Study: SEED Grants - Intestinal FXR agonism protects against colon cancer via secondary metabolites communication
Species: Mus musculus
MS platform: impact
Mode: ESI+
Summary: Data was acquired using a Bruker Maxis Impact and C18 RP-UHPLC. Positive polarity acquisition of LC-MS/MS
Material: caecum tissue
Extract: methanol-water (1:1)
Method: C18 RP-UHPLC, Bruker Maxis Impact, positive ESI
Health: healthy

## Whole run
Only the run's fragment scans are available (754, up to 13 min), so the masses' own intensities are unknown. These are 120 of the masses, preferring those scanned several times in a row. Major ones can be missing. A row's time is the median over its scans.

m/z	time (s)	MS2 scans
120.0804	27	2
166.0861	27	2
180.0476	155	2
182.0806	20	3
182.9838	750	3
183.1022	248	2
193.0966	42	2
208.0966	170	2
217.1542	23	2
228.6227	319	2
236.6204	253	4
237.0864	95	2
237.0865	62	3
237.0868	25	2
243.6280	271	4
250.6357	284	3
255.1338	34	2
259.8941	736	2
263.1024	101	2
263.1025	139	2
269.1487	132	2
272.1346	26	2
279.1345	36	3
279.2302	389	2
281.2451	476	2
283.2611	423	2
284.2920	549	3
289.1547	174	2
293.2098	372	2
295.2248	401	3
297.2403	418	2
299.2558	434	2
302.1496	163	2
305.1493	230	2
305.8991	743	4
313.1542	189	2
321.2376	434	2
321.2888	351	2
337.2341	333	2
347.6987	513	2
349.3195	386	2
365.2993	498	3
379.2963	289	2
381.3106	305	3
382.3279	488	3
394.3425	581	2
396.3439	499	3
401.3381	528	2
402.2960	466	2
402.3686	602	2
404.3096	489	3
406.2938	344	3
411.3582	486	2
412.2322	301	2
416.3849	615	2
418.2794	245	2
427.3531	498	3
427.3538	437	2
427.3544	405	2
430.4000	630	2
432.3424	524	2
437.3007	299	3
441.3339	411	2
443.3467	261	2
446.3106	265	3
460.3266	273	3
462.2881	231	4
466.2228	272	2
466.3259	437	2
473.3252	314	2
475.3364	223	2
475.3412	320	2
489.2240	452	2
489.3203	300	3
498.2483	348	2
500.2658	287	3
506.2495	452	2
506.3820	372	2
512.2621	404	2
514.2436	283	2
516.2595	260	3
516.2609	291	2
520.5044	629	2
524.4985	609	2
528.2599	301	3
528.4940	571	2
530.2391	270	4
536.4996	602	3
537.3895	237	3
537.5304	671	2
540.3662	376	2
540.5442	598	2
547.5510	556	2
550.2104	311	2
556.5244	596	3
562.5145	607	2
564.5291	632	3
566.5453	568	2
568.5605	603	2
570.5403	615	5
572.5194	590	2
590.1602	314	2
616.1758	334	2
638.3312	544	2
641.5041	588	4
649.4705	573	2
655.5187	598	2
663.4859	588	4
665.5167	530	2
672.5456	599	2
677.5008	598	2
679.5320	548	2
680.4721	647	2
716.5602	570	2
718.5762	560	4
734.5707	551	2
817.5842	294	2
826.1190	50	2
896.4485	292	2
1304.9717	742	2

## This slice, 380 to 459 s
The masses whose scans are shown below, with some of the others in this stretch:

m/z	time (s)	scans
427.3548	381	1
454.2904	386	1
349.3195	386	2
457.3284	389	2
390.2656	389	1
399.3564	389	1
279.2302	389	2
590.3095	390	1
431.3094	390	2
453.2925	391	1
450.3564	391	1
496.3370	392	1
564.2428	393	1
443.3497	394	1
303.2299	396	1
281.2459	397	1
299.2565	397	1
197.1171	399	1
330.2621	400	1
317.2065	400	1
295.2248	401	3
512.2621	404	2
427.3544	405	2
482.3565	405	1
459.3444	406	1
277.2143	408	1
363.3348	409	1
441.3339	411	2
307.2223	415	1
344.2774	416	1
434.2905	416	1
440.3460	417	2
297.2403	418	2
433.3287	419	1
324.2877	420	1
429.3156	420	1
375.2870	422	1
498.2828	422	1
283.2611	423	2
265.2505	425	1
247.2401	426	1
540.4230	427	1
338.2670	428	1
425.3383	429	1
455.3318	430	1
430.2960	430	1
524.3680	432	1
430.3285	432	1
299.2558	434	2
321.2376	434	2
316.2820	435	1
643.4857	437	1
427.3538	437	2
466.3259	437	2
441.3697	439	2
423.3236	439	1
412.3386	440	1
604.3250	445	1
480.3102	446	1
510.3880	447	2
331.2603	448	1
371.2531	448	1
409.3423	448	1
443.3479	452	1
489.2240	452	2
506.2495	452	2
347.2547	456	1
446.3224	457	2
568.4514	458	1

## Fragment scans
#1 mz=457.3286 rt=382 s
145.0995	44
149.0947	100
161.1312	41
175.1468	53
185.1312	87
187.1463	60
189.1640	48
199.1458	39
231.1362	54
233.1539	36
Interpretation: Likely formula C29H44O4 ([M+H]+, ion C29H45O4+).
Candidates for C29H44O4 [M+H]+, with the chance of each:
30-Norhederagenin, C=C1CCC2(C(=O)O)CCC3(C)C(=CCC4C5(C)CCC(O)C(C)(CO)C5CCC43C)C2C1: 11%
CC(C)=CCCC1=C2C(CC3(C)C2CC(O)C2C4(C)CCC(O)C(C)C4CCC23C)OC1=O: 4%
other: 85%
Peak assignments:
233.1539 C15H21O2+
231.1362 C15H19O2+
199.1458 C15H19+
189.1640 C14H21+
187.1463 C14H19+
185.1312 C14H17+
175.1468 C13H19+
161.1312 C12H17+
149.0947 C10H13O+
145.0995 C11H13+

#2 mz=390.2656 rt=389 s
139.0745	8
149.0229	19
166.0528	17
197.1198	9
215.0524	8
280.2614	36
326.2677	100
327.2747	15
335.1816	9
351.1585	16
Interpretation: Likely formula C20H39NO4S ([M+H]+, ion C20H40NO4S+). Class: Carboxylic acids and derivatives.
Candidates for C20H39NO4S [M+H]+, with the chance of each:
4-methylsulfinyl-2-(pentadecanoylamino)butanoic acid, CCCCCCCCCCCCCCC(=O)NC(CCS(C)=O)C(=O)O (in silico): 10%
other: 90%
Peak assignments:
326.2677 C19H36NO3+ (loss of CH4OS)
280.2614 C18H34NO+ (loss of C2H6O3S)
166.0528 C5H12NO3S+
139.0745 C8H11O2+

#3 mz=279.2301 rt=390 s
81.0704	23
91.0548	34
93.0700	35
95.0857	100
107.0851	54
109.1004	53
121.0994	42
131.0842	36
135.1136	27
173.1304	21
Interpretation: Ion formula C18H31O2+; adduct and structure open.
Peak assignments:
131.0842 C10H11+
121.0994 C9H13+ (loss of C9H18O2)
109.1004 C8H13+ (loss of C10H18O2)
107.0851 C8H11+ (loss of C10H20O2)
95.0857 C7H11+ (loss of C11H20O2)
93.0700 C7H9+ (loss of C11H22O2)
91.0548 C7H7+ (loss of C11H24O2)
81.0704 C6H9+ (loss of C12H22O2)

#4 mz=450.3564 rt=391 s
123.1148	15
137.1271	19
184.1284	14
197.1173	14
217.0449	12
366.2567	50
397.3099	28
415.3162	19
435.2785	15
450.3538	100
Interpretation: Best ion formula, uncertain: C27H48NO4+.

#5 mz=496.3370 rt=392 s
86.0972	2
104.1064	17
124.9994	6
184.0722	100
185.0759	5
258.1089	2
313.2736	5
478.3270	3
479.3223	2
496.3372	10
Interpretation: LPC 16:0, C24H50NO7P, [M+H]+; lysophosphatidylcholine by its class-specific fragments.
Peak assignments:
496.3372 C24H51NO7P+ (precursor)
313.2736 C19H37O3+ (loss of C5H14NO4P)
184.0722 C5H15NO4P+
124.9994 C2H6O4P+
104.1064 C5H14NO+

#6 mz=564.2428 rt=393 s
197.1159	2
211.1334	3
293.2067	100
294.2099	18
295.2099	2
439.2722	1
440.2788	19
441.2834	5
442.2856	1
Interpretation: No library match. Ranked ion formulas (unconfirmed): C25H42NO11S+ 0.24.

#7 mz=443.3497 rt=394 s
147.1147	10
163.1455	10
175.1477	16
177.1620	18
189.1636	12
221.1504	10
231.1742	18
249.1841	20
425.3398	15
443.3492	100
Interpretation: Likely formula C29H46O3 ([M+H]+, ion C29H47O3+).
Peak assignments:
443.3492 C29H47O3+ (precursor)
425.3398 C29H45O2+ (loss of H2O)
249.1841 C16H25O2+ (loss of C13H22O)
231.1742 C16H23O+
221.1504 C14H21O2+
189.1636 C14H21+
177.1620 C13H21+
175.1477 C13H19+
163.1455 C12H19+
147.1147 C11H15+

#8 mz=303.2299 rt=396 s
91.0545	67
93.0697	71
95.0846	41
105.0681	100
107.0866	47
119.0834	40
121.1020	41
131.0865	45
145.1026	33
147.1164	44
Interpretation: Ion formula C20H31O2+; adduct and structure open.
Peak assignments:
147.1164 C11H15+ (loss of C9H16O2)
131.0865 C10H11+ (loss of C10H20O2)
121.1020 C9H13+ (loss of C11H18O2)
119.0834 C9H11+ (loss of C11H20O2)
107.0866 C8H11+ (loss of C12H20O2)
105.0681 C8H9+ (loss of C12H22O2)
95.0846 C7H11+
93.0697 C7H9+
91.0545 C7H7+

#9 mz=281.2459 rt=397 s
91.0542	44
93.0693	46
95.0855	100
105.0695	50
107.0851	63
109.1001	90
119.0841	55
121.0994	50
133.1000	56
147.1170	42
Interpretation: Ion formula C18H33O2+; adduct and structure open. Class: Fatty Acyls.
Peak assignments:
147.1170 C11H15+
133.1000 C10H13+
121.0994 C9H13+ (loss of C9H20O2)
119.0841 C9H11+
109.1001 C8H13+ (loss of C10H20O2)
107.0851 C8H11+ (loss of C10H22O2)
105.0695 C8H9+
95.0855 C7H11+ (loss of C11H22O2)
93.0693 C7H9+ (loss of C11H24O2)
91.0542 C7H7+

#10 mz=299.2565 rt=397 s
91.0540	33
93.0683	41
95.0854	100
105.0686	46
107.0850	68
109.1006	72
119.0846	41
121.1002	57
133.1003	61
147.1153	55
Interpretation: A weak lead: FA 18:1;O, C18H34O3, [M+H]+.
Peak assignments:
147.1153 C11H15+
133.1003 C10H13+
121.1002 C9H13+
119.0846 C9H11+
109.1006 C8H13+ (loss of C10H22O3)
107.0850 C8H11+
105.0686 C8H9+
95.0854 C7H11+
93.0683 C7H9+
91.0540 C7H7+

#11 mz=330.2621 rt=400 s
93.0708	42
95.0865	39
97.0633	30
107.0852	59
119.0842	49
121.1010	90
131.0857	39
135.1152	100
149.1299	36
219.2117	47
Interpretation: Best ion formula, uncertain: C18H36NO4+.
Peak assignments:
219.2117 C16H27+
149.1299 C11H17+
135.1152 C10H15+
131.0857 C10H11+
121.1010 C9H13+
119.0842 C9H11+
107.0852 C8H11+
97.0633 C6H9O+
95.0865 C7H11+
93.0708 C7H9+

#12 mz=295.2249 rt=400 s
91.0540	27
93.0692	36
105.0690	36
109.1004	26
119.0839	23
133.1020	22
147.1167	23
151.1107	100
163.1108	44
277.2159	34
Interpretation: Ion formula C18H31O3+; adduct and structure open.
Peak assignments:
277.2159 C18H29O2+ (loss of H2O)
163.1108 C11H15O+ (loss of C7H16O2)
151.1107 C10H15O+ (loss of C8H16O2)
147.1167 C11H15+ (loss of C7H16O3)
133.1020 C10H13+ (loss of C8H18O3)
119.0839 C9H11+ (loss of C9H20O3)
109.1004 C8H13+ (loss of C10H18O3)
105.0690 C8H9+ (loss of C10H22O3)
93.0692 C7H9+
91.0540 C7H7+

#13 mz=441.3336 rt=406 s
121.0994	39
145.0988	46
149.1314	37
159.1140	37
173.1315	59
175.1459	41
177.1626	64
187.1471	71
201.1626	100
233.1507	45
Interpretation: Formula only (level 4): ion C29H45O3+; adduct uncertain.
Peak assignments:
233.1507 C15H21O2+
201.1626 C15H21+
187.1471 C14H19+
177.1626 C13H21+
175.1459 C13H19+
173.1315 C13H17+
149.1314 C11H17+
145.0988 C11H13+
121.0994 C9H13+

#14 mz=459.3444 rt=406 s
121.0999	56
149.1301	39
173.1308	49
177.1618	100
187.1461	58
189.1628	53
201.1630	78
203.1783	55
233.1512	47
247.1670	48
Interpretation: Likely formula C29H46O4 ([M+H]+, ion C29H47O4+).
Peak assignments:
247.1670 C16H23O2+
233.1512 C15H21O2+
203.1783 C15H23+
201.1630 C15H21+
189.1628 C14H21+
187.1461 C14H19+
177.1618 C13H21+
173.1308 C13H17+
149.1301 C11H17+
121.0999 C9H13+

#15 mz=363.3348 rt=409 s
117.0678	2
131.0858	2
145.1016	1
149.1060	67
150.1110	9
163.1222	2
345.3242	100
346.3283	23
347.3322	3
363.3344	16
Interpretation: Likely formula C23H42N2O ([M+H]+, ion C23H43N2O+).
Peak assignments:
363.3344 C23H43N2O+ (precursor)
345.3242 C23H41N2+ (loss of H2O)
149.1060 C9H13N2+

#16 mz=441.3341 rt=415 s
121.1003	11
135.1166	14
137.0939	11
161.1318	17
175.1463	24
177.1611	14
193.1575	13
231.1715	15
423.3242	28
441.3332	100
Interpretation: Elutes with scan 14, and the two masses fit one molecule, C29H46O4, as [M+H]+ there and [M+H-H2O]+ here. The ion is then C29H45O3+.
Peak assignments:
441.3332 C29H45O3+ (precursor)
423.3242 C29H43O2+ (loss of H2O)
231.1715 C16H23O+
193.1575 C13H21O+
177.1611 C13H21+
175.1463 C13H19+
161.1318 C12H17+
137.0939 C9H13O+
135.1166 C10H15+
121.1003 C9H13+

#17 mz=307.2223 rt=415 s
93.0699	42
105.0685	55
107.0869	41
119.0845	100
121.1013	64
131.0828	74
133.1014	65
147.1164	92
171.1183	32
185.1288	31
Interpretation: Best ion formula, uncertain: C19H31O3+.
Candidates for C19H30O3 [M+H]+, with the chance of each:
Oxandrolone, CC12COC(=O)CC1CCC1C2CCC2(C)C1CCC2(C)O: 28%
other: 72%
Peak assignments:
147.1164 C11H15+ (loss of C8H16O3)
133.1014 C10H13+ (loss of C9H18O3)
121.1013 C9H13+ (loss of C10H18O3)
119.0845 C9H11+ (loss of C10H20O3)
107.0869 C8H11+
105.0685 C8H9+
93.0699 C7H9+

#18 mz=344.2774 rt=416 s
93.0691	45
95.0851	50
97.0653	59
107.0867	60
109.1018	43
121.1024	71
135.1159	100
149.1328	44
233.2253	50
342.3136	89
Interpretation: Ion formula C19H38NO4+; adduct and structure open. Class: Carboxylic acids and derivatives.
Peak assignments:
233.2253 C17H29+
149.1328 C11H17+
135.1159 C10H15+
121.1024 C9H13+
109.1018 C8H13+
107.0867 C8H11+
97.0653 C6H9O+
95.0851 C7H11+
93.0691 C7H9+

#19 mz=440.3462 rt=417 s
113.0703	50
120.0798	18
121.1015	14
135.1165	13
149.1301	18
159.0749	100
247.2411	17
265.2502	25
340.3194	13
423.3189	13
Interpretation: [M+H]+ of C24H45N3O4. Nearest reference: FA 18:1 amide of citrulline; the fit is partial. Double-bond position and branching are not determined.
Peak assignments:
423.3189 C24H43N2O4+ (loss of NH3)
265.2502 C18H33O+ (loss of C6H13N3O3)
247.2411 C18H31+ (loss of C6H15N3O4)
159.0749 C6H11N2O3+
149.1301 C11H17+
135.1165 C10H15+
121.1015 C9H13+
113.0703 C5H9N2O+

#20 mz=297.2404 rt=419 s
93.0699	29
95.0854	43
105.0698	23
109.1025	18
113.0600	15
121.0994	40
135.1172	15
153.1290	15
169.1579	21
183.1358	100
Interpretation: Ion formula C18H33O3+; adduct and structure open.
Peak assignments:
183.1358 C11H19O2+ (loss of C7H14O)
169.1579 C11H21O+ (loss of C7H12O2)
135.1172 C10H15+ (loss of C8H18O3)
121.0994 C9H13+ (loss of C9H20O3)
113.0600 C6H9O2+ (loss of C12H24O)
109.1025 C8H13+ (loss of C10H20O3)
105.0698 C8H9+
95.0854 C7H11+
93.0699 C7H9+

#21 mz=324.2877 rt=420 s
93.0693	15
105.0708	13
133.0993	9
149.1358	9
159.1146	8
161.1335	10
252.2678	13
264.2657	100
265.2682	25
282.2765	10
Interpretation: Ion formula C20H38NO2+; adduct and structure open.
Peak assignments:
282.2765 C18H36NO+ (loss of C2H2O)
264.2657 C18H34N+ (loss of C2H4O2)
252.2678 C17H34N+ (loss of C3H4O2)
161.1335 C12H17+
159.1146 C12H15+
133.0993 C10H13+
105.0708 C8H9+
93.0693 C7H9+

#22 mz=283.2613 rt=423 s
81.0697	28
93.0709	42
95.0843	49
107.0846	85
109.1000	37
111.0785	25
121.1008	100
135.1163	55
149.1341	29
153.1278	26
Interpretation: Ion formula C18H35O2+; adduct and structure open.
Peak assignments:
153.1278 C10H17O+ (loss of C8H18O)
135.1163 C10H15+
121.1008 C9H13+
111.0785 C7H11O+ (loss of C11H24O)
109.1000 C8H13+ (loss of C10H22O2)
107.0846 C8H11+
95.0843 C7H11+ (loss of C11H24O2)
93.0709 C7H9+
81.0697 C6H9+

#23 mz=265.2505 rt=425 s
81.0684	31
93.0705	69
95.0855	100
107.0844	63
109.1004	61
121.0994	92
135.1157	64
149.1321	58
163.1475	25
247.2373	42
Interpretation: Ion formula C18H33O+; adduct and structure open.
Peak assignments:
163.1475 C12H19+ (loss of C6H14O)
149.1321 C11H17+ (loss of C7H16O)
135.1157 C10H15+ (loss of C8H18O)
121.0994 C9H13+ (loss of C9H20O)
109.1004 C8H13+ (loss of C10H20O)
107.0844 C8H11+ (loss of C10H22O)
95.0855 C7H11+ (loss of C11H22O)
93.0705 C7H9+ (loss of C11H24O)
81.0684 C6H9+ (loss of C12H24O)

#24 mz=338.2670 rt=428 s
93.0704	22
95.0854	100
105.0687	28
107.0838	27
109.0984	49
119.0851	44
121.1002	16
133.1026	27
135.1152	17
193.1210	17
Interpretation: Ion formula C20H36NO3+; adduct and structure open.
Peak assignments:
193.1210 C12H17O2+ (loss of C8H19NO)
135.1152 C10H15+
121.1002 C9H13+
119.0851 C9H11+
107.0838 C8H11+
105.0687 C8H9+
95.0854 C7H11+
93.0704 C7H9+

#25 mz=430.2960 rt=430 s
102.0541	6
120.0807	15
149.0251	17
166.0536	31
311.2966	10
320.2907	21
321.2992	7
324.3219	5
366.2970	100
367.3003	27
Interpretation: Likely formula C23H43NO4S ([M+H]+, ion C23H44NO4S+). Class: Carboxylic acids and derivatives.
Peak assignments:
366.2970 C22H40NO3+ (loss of CH4OS)
324.3219 C21H42NO+ (loss of C2H2O3S)
320.2907 C21H38NO+ (loss of C2H6O3S)
311.2966 C20H39O2+ (loss of C3H5NO2S)
166.0536 C5H12NO3S+
149.0251 C5H9O3S+
120.0807 C8H10N+
102.0541 C4H8NO2+

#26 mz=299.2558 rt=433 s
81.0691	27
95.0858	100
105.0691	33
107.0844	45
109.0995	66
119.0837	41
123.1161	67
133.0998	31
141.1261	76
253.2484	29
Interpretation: Ion formula C18H35O3+; adduct and structure open. Class: Fatty Acyls.
Peak assignments:
253.2484 C17H33O+ (loss of CH2O2)
141.1261 C9H17O+ (loss of C9H18O2)
133.0998 C10H13+
123.1161 C9H15+ (loss of C9H20O3)
119.0837 C9H11+
109.0995 C8H13+ (loss of C10H22O3)
107.0844 C8H11+
105.0691 C8H9+
95.0858 C7H11+
81.0691 C6H9+

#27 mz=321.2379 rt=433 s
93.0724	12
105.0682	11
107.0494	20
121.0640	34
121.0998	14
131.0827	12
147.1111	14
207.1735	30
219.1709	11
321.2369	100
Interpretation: Tentatively 10-Oxooctadecanoic acid, CCCCCCCCC(=O)CCCCCCCCC(=O)O (C18H34O3, [M+Na]+). Class: Fatty Acyls. Another ion of the same compound would help confirm this.
Peak assignments:
321.2369 C18H34NaO3+ (precursor)
207.1735 C14H23O+
121.0640 C8H9O+
107.0494 C7H7O+

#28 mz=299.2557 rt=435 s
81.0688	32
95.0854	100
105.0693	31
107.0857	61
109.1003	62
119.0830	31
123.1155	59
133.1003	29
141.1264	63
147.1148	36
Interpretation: Comes out with scan 27, and the two masses fit one molecule, C18H34O3, as [M+Na]+ there and [M+H]+ here. That would make the ion C18H35O3+.
Peak assignments:
147.1148 C11H15+
141.1264 C9H17O+ (loss of C9H18O2)
133.1003 C10H13+
123.1155 C9H15+ (loss of C9H20O3)
109.1003 C8H13+ (loss of C10H22O3)
107.0857 C8H11+
105.0693 C8H9+
95.0854 C7H11+
81.0688 C6H9+

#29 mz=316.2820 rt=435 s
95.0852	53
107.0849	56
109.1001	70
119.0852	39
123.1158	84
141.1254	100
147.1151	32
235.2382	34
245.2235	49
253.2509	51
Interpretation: Appears at about the same time as scan 27, and the two masses fit one molecule, C18H34O3, as [M+Na]+ there and [M+NH4]+ here. The ion is then C18H38NO3+.
Candidates for C18H34O3 [M+NH4]+, with the chance of each:
10-Oxooctadecanoic acid, CCCCCCCCC(=O)CCCCCCCCC(=O)O: 48%
9-Oxooctadecanoic acid, CCCCCCCCCC(=O)CCCCCCCC(=O)O: 3%
other: 49%
Peak assignments:
253.2509 C17H33O+ (loss of CH5NO2)
245.2235 C18H29+
235.2382 C17H31+
147.1151 C11H15+
141.1254 C9H17O+ (loss of C9H21NO2)
123.1158 C9H15+
119.0852 C9H11+
109.1001 C8H13+
107.0849 C8H11+
95.0852 C7H11+

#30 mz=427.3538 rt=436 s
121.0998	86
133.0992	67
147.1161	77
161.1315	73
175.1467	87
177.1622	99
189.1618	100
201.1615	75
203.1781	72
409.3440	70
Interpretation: Ion formula C29H47O2+; adduct and structure open.
Peak assignments:
409.3440 C29H45O+ (loss of H2O)
203.1781 C15H23+
201.1615 C15H21+
189.1618 C14H21+
177.1622 C13H21+
175.1467 C13H19+
161.1315 C12H17+
147.1161 C11H15+
133.0992 C10H13+
121.0998 C9H13+

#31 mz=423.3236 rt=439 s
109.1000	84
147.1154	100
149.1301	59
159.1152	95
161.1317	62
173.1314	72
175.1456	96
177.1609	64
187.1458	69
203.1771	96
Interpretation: Best ion formula, uncertain: C29H43O2+.
Peak assignments:
203.1771 C15H23+
187.1458 C14H19+
177.1609 C13H21+
175.1456 C13H19+
173.1314 C13H17+
161.1317 C12H17+
159.1152 C12H15+
149.1301 C11H17+
147.1154 C11H15+
109.1000 C8H13+

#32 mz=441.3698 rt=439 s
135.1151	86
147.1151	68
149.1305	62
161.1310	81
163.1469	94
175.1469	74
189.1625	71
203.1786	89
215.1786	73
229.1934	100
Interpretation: Level 2: Soyaspongenol C | C30H48O2 | [M+H]+ | CC1(C)C=CC2(C)CCC3(C)C(=CCC4C5(C)CCC(O)C(C)(CO)C5CCC43C)C2C1.
Peak assignments:
229.1934 C17H25+
215.1786 C16H23+
203.1786 C15H23+
189.1625 C14H21+
175.1469 C13H19+
163.1469 C12H19+
161.1310 C12H17+
149.1305 C11H17+
147.1151 C11H15+
135.1151 C10H15+

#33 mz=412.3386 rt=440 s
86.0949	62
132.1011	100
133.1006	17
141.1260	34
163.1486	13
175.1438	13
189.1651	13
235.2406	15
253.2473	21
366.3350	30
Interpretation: Best ion formula, uncertain: C24H46NO4+.
Peak assignments:
366.3350 C23H44NO2+ (loss of CH2O2)
235.2406 C17H31+ (loss of C7H15NO4)
163.1486 C12H19+
141.1260 C9H17O+
133.1006 C10H13+
132.1011 C6H14NO2+
86.0949 C5H12N+

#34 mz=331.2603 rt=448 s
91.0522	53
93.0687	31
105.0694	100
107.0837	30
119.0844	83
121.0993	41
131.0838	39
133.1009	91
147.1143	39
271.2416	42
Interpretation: Likely formula C22H34O2 ([M+H]+, ion C22H35O2+). Class: Fatty Acyls.
Peak assignments:
271.2416 C20H31+ (loss of C2H4O2)
147.1143 C11H15+ (loss of C11H20O2)
133.1009 C10H13+ (loss of C12H22O2)
131.0838 C10H11+
121.0993 C9H13+
119.0844 C9H11+
107.0837 C8H11+
105.0694 C8H9+
93.0687 C7H9+
91.0522 C7H7+

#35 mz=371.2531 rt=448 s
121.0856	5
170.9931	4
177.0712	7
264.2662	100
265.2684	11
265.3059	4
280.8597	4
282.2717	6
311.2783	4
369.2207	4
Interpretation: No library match. Ranked ion formulas (unconfirmed): C19H35N2O5+ 0.09.

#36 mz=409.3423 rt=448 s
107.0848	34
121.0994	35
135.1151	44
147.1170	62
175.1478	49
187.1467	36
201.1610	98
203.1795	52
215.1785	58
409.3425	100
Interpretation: Ion formula C29H45O+; adduct and structure open.
Peak assignments:
409.3425 C29H45O+ (precursor)
215.1785 C16H23+ (loss of C13H22O)
203.1795 C15H23+
201.1610 C15H21+
187.1467 C14H19+
175.1478 C13H19+
147.1170 C11H15+
135.1151 C10H15+
121.0994 C9H13+
107.0848 C8H11+

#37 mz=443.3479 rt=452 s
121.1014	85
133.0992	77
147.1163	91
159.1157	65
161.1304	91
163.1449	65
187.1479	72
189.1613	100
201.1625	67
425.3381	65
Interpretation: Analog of Soyaspongenol C (CC1(C)C=CC2(C)CCC3(C)C(=CCC4C5(C)CCC(O)C(C)(CO)C5CCC43C)C2C1); mass difference +1.9793, +O -CH2. So [M+H]+ of C29H46O3. The link is tentative.
Peak assignments:
425.3381 C29H45O2+ (loss of H2O)
201.1625 C15H21+
189.1613 C14H21+
187.1479 C14H19+
161.1304 C12H17+
159.1157 C12H15+
147.1163 C11H15+
133.0992 C10H13+
121.1014 C9H13+

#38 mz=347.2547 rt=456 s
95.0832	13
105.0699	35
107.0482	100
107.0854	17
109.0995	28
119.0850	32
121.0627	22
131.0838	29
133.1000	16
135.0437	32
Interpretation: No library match. Ranked ion formulas (unconfirmed): C22H35O3+ 0.68. Assuming C22H35O3+: assigned product ions: 135.0437 C8H7O2+, 133.1000 C10H13+, 131.0838 C10H11+, 121.0627 C8H9O+, 119.0850 C9H11+, 109.0995 C8H13+, 107.0854 C8H11+, 107.0482 C7H7O+, 105.0699 C8H9+, 95.0832 C7H11+.

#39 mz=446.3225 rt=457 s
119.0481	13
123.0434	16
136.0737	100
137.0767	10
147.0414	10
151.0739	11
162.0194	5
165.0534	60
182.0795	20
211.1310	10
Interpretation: Ion formula C27H44NO4+; adduct and structure open.
Peak assignments:
211.1310 C12H19O3+
182.0795 C9H12NO3+
165.0534 C9H9O3+
151.0739 C9H11O2+
136.0737 C8H10NO+
123.0434 C7H7O2+
119.0481 C8H7O+

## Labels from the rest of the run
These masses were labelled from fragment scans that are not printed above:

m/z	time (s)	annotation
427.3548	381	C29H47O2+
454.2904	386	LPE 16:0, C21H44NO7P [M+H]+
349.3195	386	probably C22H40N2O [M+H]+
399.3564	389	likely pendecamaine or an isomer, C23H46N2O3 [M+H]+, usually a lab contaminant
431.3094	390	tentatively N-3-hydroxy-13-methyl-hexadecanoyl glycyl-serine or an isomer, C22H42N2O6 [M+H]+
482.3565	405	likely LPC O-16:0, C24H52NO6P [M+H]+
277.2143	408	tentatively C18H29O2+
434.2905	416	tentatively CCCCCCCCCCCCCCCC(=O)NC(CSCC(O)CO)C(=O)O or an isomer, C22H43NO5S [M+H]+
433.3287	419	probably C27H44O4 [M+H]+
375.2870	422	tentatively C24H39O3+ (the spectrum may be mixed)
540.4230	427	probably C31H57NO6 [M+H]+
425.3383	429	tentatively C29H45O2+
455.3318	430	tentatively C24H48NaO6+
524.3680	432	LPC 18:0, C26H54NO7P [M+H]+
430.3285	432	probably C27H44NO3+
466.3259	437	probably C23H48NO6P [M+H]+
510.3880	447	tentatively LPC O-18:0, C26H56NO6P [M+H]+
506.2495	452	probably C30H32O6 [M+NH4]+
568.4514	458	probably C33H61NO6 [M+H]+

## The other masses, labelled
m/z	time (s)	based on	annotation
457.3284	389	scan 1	probably C29H44O4 [M+H]+
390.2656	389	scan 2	probably C20H39NO4S [M+H]+
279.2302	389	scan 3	C18H31O2+
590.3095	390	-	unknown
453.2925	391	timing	probably [M+Na]+ of the molecule that gives 431.3094 (C22H42N2O6)
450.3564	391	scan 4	tentatively C27H48NO4+
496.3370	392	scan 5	LPC 16:0, C24H50NO7P [M+H]+
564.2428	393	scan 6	unknown
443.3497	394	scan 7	probably C29H46O3 [M+H]+
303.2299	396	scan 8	C20H31O2+
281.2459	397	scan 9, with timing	probably [M+H-H2O]+ of the molecule that gives 299.2565 (tentatively FA 18:1;O)
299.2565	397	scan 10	tentatively FA 18:1;O, C18H34O3 [M+H]+
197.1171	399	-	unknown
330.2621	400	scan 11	tentatively C18H36NO4+
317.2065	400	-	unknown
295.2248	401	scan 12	C18H31O3+
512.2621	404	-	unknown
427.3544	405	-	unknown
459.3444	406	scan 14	probably C29H46O4 [M+H]+
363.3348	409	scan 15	probably C23H42N2O [M+H]+
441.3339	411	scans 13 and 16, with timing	probably [M+H-H2O]+ of the molecule that gives 459.3444 (C29H46O4)
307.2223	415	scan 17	tentatively C19H31O3+
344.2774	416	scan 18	C19H38NO4+
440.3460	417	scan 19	tentatively FA 18:1 amide of citrulline or an isomer, C24H45N3O4 [M+H]+
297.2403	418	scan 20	C18H33O3+
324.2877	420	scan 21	C20H38NO2+
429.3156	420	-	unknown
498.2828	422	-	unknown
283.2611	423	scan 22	C18H35O2+
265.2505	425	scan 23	C18H33O+
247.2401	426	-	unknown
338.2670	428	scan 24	C20H36NO3+
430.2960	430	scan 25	probably C23H43NO4S [M+H]+
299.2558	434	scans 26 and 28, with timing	probably [M+H]+ of the molecule that gives 321.2376 (tentatively 10-Oxooctadecanoic acid)
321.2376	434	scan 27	tentatively 10-Oxooctadecanoic acid, C18H34O3 [M+Na]+
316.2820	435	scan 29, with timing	probably [M+NH4]+ of the molecule that gives 321.2376 (tentatively 10-Oxooctadecanoic acid)
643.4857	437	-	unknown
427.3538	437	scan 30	C29H47O2+
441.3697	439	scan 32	putatively Soyaspongenol C, C30H48O2 [M+H]+
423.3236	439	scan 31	tentatively C29H43O2+
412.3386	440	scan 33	tentatively C24H46NO4+
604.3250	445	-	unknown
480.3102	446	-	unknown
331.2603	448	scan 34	probably C22H34O2 [M+H]+
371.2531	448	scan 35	unknown
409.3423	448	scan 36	C29H45O+
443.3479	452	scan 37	probably C29H46O3 [M+H]+
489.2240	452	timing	probably [M+H]+ of the molecule that gives 506.2495 (C30H32O6)
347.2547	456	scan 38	unknown
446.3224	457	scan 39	C27H44NO4+

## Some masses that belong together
- At 390 s, 2 masses probably come from one molecule, tentatively N-3-hydroxy-13-methyl-hexadecanoyl glycyl-serine or an isomer (C22H42N2O6): 431.3094 [M+H]+ and 453.2925 [M+Na]+.
- At 397 s, 2 masses probably come from one molecule, tentatively FA 18:1;O (C18H34O3): 299.2565 [M+H]+ and 281.2459 [M+H-H2O]+.
- At 406 s, 2 masses probably come from one molecule, C29H46O4: 459.3444 [M+H]+ and 441.3339 [M+H-H2O]+.
- At 434 s, 3 masses probably come from one molecule, tentatively 10-Oxooctadecanoic acid (C18H34O3): 321.2376 [M+Na]+, 299.2558 [M+H]+ and 316.2820 [M+NH4]+.
- At 452 s, 2 masses probably come from one molecule, C30H32O6: 506.2495 [M+NH4]+ and 489.2240 [M+H]+.